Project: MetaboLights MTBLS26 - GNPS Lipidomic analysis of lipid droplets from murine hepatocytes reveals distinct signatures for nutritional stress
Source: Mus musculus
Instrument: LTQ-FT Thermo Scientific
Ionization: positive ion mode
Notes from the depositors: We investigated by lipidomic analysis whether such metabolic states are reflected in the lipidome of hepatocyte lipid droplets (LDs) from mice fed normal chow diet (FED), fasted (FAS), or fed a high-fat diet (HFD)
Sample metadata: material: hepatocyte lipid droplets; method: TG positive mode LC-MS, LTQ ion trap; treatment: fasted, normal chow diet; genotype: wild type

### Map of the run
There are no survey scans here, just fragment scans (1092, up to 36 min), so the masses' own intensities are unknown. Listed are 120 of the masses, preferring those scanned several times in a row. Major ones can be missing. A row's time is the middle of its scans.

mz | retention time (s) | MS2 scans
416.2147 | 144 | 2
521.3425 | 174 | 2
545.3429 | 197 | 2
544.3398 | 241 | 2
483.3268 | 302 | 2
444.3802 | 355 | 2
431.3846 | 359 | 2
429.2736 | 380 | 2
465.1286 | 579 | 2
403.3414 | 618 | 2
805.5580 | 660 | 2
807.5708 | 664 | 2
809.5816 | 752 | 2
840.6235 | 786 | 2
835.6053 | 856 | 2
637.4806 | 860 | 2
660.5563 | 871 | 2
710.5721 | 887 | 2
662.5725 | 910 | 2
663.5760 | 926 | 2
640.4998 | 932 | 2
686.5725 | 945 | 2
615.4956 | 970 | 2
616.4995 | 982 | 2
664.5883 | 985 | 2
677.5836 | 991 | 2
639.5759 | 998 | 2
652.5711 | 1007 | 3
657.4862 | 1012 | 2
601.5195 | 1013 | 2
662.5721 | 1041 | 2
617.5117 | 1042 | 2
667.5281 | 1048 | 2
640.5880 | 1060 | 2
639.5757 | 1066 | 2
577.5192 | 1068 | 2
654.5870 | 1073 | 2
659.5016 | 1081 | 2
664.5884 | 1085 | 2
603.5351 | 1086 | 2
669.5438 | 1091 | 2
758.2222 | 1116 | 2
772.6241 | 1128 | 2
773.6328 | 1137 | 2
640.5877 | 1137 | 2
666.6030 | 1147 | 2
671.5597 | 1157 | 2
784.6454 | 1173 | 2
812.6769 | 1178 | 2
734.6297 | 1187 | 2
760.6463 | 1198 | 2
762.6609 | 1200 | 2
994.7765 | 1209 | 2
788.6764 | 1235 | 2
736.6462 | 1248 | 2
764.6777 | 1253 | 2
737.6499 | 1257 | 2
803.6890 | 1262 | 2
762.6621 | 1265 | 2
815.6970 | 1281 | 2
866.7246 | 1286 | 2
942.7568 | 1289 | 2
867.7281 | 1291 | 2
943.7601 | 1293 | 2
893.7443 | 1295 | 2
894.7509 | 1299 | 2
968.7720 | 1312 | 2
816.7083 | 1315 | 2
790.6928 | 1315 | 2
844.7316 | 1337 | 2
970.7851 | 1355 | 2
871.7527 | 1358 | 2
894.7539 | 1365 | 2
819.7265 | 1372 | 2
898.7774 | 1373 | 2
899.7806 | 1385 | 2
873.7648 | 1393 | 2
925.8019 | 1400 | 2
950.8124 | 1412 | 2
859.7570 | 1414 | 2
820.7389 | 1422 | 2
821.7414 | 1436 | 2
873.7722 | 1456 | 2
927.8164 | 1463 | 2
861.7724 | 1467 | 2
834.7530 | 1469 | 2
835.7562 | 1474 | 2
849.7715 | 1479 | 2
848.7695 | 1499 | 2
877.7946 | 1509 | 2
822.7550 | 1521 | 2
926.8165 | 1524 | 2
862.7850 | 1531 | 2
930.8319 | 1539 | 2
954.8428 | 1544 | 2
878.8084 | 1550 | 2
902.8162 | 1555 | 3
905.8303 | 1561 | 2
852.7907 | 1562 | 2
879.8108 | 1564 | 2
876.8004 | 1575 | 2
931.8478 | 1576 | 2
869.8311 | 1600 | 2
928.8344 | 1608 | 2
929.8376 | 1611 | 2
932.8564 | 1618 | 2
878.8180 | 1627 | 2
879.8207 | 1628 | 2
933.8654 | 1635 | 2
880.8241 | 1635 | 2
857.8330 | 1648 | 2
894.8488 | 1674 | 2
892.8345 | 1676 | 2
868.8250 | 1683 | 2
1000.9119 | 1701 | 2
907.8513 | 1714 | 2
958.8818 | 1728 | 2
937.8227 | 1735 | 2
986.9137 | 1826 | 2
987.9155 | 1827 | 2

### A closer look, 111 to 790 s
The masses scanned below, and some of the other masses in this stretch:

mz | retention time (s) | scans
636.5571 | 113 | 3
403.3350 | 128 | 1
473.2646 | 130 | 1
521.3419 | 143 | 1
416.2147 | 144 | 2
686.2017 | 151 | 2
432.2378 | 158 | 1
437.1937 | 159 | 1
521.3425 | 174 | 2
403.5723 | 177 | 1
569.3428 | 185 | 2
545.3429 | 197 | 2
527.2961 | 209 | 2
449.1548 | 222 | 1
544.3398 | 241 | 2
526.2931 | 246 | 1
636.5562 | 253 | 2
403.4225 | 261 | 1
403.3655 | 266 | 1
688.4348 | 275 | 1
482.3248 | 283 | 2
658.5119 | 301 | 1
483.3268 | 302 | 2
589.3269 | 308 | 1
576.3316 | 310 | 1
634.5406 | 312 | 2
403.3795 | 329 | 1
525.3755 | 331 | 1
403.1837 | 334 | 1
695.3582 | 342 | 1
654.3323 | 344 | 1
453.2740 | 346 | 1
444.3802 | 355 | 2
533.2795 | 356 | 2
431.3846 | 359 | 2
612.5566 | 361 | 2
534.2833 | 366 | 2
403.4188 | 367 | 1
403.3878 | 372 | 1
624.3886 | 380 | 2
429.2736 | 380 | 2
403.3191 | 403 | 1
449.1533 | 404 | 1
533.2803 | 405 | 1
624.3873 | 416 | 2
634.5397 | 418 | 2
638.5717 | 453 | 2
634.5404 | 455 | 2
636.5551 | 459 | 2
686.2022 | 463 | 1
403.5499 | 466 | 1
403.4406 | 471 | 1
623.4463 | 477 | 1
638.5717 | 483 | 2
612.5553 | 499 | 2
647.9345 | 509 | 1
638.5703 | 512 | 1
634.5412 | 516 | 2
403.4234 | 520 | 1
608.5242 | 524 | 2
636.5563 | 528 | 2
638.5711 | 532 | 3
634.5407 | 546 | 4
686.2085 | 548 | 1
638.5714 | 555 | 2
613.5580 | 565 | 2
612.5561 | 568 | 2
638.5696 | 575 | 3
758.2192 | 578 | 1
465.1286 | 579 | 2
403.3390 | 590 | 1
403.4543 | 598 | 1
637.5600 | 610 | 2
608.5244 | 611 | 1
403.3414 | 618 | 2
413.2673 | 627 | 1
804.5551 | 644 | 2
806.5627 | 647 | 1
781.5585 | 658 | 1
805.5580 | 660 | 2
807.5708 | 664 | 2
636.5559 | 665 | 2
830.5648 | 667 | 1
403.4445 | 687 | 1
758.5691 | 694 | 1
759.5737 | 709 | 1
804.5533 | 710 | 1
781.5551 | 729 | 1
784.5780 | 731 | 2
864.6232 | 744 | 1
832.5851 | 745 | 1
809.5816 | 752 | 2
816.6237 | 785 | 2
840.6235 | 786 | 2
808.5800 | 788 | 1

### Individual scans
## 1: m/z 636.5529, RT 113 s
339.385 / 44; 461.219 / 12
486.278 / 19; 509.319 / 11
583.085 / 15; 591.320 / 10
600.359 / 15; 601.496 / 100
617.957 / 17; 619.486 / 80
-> Best ion formula, uncertain: C39H74NO5+. A better scan would help confirm this. Much of the strong signal is not assigned to this ion.

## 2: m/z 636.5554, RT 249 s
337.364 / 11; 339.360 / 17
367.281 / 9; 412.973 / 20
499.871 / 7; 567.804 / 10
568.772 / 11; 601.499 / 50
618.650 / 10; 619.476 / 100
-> Best ion formula, uncertain: C39H74NO5+. A better scan would help confirm this. Much of the strong signal is not assigned to this ion.

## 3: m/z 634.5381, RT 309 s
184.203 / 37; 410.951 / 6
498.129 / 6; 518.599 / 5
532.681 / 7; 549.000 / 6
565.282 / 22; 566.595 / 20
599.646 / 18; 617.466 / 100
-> Best ion formula, uncertain: C37H73NNaO5+. This ion alone may not settle the call. Much of the strong signal is not assigned to this ion.

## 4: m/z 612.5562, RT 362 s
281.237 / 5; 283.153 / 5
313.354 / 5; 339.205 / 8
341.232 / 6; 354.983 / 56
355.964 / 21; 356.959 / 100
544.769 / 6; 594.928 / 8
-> Ion formula C37H74NO5+; adduct and structure open. A better scan would help confirm this. Much of the strong signal is not assigned to this ion.

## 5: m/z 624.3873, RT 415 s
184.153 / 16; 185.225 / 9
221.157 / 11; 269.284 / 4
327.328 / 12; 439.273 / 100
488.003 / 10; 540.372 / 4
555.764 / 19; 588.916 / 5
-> Best ion formula, uncertain: C30H59NO10P+. A better scan would help confirm this. Estimated probability 0.72.
Peak formulas, by exact mass:
327.328: C21H43O2+
269.284: C18H37O+
185.225: C13H29+

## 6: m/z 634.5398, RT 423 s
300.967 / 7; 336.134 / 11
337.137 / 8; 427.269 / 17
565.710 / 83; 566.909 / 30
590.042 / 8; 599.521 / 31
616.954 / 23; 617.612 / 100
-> Reads as inorganic or metal-containing ion. Estimated probability 0.65.

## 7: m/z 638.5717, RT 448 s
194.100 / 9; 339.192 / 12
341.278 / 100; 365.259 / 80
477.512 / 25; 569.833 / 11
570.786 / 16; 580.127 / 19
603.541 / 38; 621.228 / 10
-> Best ion formula, uncertain: C39H76NO5+. Much of the strong signal is not assigned to this ion.

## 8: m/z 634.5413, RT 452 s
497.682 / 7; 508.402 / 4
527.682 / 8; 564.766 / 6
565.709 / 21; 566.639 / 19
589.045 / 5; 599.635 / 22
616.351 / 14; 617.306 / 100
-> Best ion formula, uncertain: C39H72NO5+. Much of the strong signal is not assigned to this ion.

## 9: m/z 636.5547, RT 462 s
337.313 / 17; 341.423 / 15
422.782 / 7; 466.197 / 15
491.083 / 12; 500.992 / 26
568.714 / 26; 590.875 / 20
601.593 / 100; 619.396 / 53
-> Best ion formula, uncertain: C39H74NO5+. A better scan would help confirm this. Much of the strong signal is not assigned to this ion.

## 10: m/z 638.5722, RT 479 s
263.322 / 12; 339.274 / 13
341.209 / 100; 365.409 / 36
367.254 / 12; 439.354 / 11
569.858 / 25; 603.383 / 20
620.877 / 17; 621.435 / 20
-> Best ion formula, uncertain: C39H76NO5+. A better scan would help confirm this.

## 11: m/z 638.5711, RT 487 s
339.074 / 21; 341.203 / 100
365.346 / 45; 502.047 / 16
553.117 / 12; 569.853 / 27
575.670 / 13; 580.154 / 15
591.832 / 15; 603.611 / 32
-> Best ion formula, uncertain: C39H76NO5+. Much of the strong signal is not assigned to this ion.

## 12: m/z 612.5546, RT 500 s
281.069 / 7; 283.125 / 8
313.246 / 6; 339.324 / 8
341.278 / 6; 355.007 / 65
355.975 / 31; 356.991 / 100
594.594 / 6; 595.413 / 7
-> Best ion formula, uncertain: C37H74NO5+. A better scan would help confirm this. Much of the strong signal is not assigned to this ion.

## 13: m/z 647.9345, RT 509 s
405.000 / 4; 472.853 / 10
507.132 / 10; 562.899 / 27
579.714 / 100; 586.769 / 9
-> Reads as inorganic or metal-containing ion. Estimated probability 0.65.

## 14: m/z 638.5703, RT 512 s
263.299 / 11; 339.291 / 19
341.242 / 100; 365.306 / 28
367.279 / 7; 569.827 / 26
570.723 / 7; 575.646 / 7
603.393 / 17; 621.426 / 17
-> Best ion formula, uncertain: C39H76NO5+. Much of the strong signal is not assigned to this ion.

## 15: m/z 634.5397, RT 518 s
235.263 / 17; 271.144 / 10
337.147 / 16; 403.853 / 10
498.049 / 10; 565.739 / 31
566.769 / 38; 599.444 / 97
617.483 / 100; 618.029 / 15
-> Best ion formula, uncertain: C37H73NNaO5+. This ion alone may not settle the call. Much of the strong signal is not assigned to this ion.

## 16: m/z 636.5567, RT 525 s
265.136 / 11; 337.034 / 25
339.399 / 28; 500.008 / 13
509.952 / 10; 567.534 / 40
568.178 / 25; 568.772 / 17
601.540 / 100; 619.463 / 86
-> Best ion formula, uncertain: C39H74NO5+. A better scan would help confirm this.

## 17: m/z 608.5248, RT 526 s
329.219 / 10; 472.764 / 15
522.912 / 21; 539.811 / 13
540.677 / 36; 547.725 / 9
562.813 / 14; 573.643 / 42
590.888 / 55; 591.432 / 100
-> Reads as inorganic or metal-containing ion. Estimated probability 0.65.

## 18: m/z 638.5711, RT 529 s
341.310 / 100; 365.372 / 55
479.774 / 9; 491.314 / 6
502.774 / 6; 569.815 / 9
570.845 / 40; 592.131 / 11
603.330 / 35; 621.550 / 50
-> Best ion formula, uncertain: C39H76NO5+. Estimated probability 0.74.
Peak formulas, by exact mass:
621.550: C39H73O5+ (NH3 lost)

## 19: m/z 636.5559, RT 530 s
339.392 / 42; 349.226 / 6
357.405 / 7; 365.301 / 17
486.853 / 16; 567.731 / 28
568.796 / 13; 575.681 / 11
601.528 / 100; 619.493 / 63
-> Best ion formula, uncertain: C39H74NO5+. Much of the strong signal is not assigned to this ion.

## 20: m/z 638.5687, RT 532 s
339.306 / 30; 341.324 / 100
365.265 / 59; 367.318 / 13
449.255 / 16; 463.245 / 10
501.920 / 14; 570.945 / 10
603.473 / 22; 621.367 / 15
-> Best ion formula, uncertain: C39H76NO5+.
Peak formulas, by exact mass:
367.318: C23H43O3+
341.324: C25H41+
339.306: C25H39+

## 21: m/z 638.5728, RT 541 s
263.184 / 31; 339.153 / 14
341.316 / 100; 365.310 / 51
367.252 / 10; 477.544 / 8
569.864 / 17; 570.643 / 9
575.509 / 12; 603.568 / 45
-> Best ion formula, uncertain: C39H76NO5+. Much of the strong signal is not assigned to this ion.

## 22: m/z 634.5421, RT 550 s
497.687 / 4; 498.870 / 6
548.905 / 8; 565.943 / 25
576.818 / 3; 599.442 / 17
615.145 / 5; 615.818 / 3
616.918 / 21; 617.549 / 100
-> Best ion formula, uncertain: C37H73NNaO5+. This ion alone may not settle the call. Much of the strong signal is not assigned to this ion.

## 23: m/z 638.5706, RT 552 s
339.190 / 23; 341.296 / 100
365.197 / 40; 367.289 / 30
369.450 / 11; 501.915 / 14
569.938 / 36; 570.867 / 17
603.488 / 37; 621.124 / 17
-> Best ion formula, uncertain: C39H76NO5+. Much of the strong signal is not assigned to this ion.

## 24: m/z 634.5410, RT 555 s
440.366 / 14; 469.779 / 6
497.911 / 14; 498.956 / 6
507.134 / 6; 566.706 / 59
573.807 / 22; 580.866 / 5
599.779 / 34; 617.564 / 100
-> Best ion formula, uncertain: C37H73NNaO5+. This ion alone may not settle the call. Much of the strong signal is not assigned to this ion.

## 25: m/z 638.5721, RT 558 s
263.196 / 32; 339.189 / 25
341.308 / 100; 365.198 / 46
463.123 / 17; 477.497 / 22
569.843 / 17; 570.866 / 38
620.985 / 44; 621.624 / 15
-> Best ion formula, uncertain: C39H76NO5+. Much of the strong signal is not assigned to this ion.

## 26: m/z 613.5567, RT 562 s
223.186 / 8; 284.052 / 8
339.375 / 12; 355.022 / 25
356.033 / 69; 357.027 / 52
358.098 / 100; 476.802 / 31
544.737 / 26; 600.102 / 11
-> Best ion formula, uncertain: C37H74NO5+. The selected precursor is its M+1 isotope peak.

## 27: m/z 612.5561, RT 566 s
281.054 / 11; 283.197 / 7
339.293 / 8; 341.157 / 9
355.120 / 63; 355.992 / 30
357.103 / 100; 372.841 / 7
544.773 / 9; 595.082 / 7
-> Best ion formula, uncertain: C37H74NO5+. Much of the strong signal is not assigned to this ion.

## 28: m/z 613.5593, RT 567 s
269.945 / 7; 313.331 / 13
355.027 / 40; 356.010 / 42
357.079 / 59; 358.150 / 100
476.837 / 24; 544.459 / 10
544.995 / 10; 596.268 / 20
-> Best ion formula, uncertain: C37H74NO5+. The selected precursor is its M+1 isotope peak.

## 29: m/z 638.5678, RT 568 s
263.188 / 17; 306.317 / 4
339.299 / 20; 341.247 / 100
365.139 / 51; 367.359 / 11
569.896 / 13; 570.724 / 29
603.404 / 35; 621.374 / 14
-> Best ion formula, uncertain: C39H76NO5+. A better scan would help confirm this. Much of the strong signal is not assigned to this ion.

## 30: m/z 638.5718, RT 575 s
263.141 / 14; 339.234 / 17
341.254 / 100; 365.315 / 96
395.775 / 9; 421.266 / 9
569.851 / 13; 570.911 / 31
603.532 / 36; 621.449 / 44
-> Best ion formula, uncertain: C39H76NO5+.

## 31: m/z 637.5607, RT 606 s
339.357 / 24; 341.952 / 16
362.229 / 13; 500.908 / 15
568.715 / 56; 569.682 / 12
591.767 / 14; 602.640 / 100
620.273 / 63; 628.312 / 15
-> Best ion formula, uncertain: C39H74NO5+. The selected precursor is its M+1 isotope peak.

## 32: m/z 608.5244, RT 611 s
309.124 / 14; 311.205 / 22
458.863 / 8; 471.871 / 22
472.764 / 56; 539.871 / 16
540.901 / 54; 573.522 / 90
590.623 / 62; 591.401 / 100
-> Reads as inorganic or metal-containing ion. Estimated probability 0.65.

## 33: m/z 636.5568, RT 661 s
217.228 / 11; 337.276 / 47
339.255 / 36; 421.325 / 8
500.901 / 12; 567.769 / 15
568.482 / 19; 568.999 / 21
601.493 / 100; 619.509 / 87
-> Best ion formula, uncertain: C39H74NO5+. Much of the strong signal is not assigned to this ion.

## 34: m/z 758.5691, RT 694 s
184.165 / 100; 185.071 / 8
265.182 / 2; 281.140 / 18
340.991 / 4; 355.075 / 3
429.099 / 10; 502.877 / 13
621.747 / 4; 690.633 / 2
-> Best ion formula, uncertain: C42H81NO8P+. Much of the strong signal is not assigned to this ion.

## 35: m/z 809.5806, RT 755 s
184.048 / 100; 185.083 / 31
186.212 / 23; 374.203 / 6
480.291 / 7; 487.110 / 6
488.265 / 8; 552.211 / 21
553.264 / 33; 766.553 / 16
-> Best ion formula, uncertain: C45H82N2O8P+.

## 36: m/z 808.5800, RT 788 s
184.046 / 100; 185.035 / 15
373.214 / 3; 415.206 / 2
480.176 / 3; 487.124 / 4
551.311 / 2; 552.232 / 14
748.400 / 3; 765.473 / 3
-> Best ion formula, uncertain: C46H81NO8P+. The selected precursor is its M+2 isotope peak.

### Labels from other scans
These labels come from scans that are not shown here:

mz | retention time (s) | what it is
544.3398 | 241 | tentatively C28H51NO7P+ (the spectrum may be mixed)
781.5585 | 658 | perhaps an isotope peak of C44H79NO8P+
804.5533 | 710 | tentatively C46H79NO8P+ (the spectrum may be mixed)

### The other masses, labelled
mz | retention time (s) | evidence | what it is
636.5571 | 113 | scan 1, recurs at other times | tentatively C39H74NO5+ (the spectrum may be mixed) (perhaps background, or a peak's tail)
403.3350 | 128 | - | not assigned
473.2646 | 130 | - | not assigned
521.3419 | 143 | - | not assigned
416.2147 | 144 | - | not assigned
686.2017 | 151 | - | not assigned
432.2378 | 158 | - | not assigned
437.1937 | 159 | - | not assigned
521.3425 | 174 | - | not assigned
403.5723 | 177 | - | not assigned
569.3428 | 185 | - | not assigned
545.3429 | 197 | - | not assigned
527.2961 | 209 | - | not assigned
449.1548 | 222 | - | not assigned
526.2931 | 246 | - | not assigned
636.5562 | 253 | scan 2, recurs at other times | tentatively C39H74NO5+ (the spectrum may be mixed) (perhaps background, or a peak's tail)
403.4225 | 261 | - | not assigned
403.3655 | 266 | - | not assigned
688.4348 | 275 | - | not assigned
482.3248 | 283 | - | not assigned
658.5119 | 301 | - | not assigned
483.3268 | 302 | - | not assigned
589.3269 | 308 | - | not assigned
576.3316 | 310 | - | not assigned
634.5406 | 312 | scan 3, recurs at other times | tentatively C37H73NNaO5+ (the spectrum may be mixed) (perhaps background, or a peak's tail)
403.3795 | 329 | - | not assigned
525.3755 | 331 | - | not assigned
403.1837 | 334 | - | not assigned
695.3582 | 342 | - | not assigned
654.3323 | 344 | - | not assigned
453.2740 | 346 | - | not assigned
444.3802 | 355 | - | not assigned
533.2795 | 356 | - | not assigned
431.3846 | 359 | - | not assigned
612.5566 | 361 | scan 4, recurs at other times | probably C37H74NO5+ (the spectrum may be mixed) (perhaps background, or a peak's tail)
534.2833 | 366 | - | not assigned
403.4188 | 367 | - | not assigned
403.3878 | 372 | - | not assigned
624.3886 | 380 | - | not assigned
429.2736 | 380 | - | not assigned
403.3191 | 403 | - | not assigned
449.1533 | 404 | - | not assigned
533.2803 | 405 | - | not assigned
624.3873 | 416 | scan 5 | tentatively C30H59NO10P+
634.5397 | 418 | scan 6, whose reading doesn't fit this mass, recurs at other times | not assigned (perhaps background, or a peak's tail)
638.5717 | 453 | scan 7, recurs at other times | tentatively C39H76NO5+ (the spectrum may be mixed) (perhaps background, or a peak's tail)
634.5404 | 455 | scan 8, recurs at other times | tentatively C39H72NO5+ (the spectrum may be mixed) (perhaps background, or a peak's tail)
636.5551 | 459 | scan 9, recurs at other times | tentatively C39H74NO5+ (the spectrum may be mixed) (perhaps background, or a peak's tail)
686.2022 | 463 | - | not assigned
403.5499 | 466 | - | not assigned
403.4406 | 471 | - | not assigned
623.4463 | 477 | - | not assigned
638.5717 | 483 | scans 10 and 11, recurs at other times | tentatively C39H76NO5+ (perhaps background, or a peak's tail)
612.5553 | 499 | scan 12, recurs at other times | tentatively C37H74NO5+ (the spectrum may be mixed) (perhaps background, or a peak's tail)
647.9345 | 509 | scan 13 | probably an inorganic or metal-containing ion
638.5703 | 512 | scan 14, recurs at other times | tentatively C39H76NO5+ (the spectrum may be mixed) (perhaps background, or a peak's tail)
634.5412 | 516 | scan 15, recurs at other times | tentatively C37H73NNaO5+ (the spectrum may be mixed) (perhaps background, or a peak's tail)
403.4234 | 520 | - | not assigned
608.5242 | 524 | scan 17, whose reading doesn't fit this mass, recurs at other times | not assigned (perhaps background, or a peak's tail)
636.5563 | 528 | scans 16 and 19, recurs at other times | tentatively C39H74NO5+ (perhaps background, or a peak's tail)
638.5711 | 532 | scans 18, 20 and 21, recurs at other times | tentatively C39H76NO5+ (perhaps background, or a peak's tail)
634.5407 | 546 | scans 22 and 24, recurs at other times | tentatively C37H73NNaO5+ (the spectrum may be mixed) (perhaps background, or a peak's tail)
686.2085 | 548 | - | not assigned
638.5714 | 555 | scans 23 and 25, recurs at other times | tentatively C39H76NO5+ (the spectrum may be mixed) (perhaps background, or a peak's tail)
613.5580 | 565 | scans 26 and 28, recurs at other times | perhaps an isotope peak of C37H74NO5+ (perhaps background, or a peak's tail)
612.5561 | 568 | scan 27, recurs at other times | tentatively C37H74NO5+ (the spectrum may be mixed) (perhaps background, or a peak's tail)
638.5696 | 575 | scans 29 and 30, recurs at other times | tentatively C39H76NO5+ (the spectrum may be mixed) (perhaps background, or a peak's tail)
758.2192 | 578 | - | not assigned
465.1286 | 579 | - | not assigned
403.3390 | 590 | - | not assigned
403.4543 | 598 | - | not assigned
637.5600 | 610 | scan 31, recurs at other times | perhaps an isotope peak of C39H74NO5+ (perhaps background, or a peak's tail)
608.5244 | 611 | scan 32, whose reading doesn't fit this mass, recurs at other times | not assigned (perhaps background, or a peak's tail)
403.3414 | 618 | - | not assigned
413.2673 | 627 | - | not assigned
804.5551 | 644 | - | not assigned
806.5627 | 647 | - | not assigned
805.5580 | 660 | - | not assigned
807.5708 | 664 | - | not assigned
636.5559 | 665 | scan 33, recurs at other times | tentatively C39H74NO5+ (the spectrum may be mixed) (perhaps background, or a peak's tail)
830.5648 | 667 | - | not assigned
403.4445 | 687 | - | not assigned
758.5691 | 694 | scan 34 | tentatively C42H81NO8P+ (the spectrum may be mixed)
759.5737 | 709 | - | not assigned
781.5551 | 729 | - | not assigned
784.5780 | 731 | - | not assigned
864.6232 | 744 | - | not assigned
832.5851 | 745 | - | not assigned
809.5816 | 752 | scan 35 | tentatively C45H82N2O8P+
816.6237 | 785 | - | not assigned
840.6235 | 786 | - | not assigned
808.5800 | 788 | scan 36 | perhaps an isotope peak of C46H81NO8P+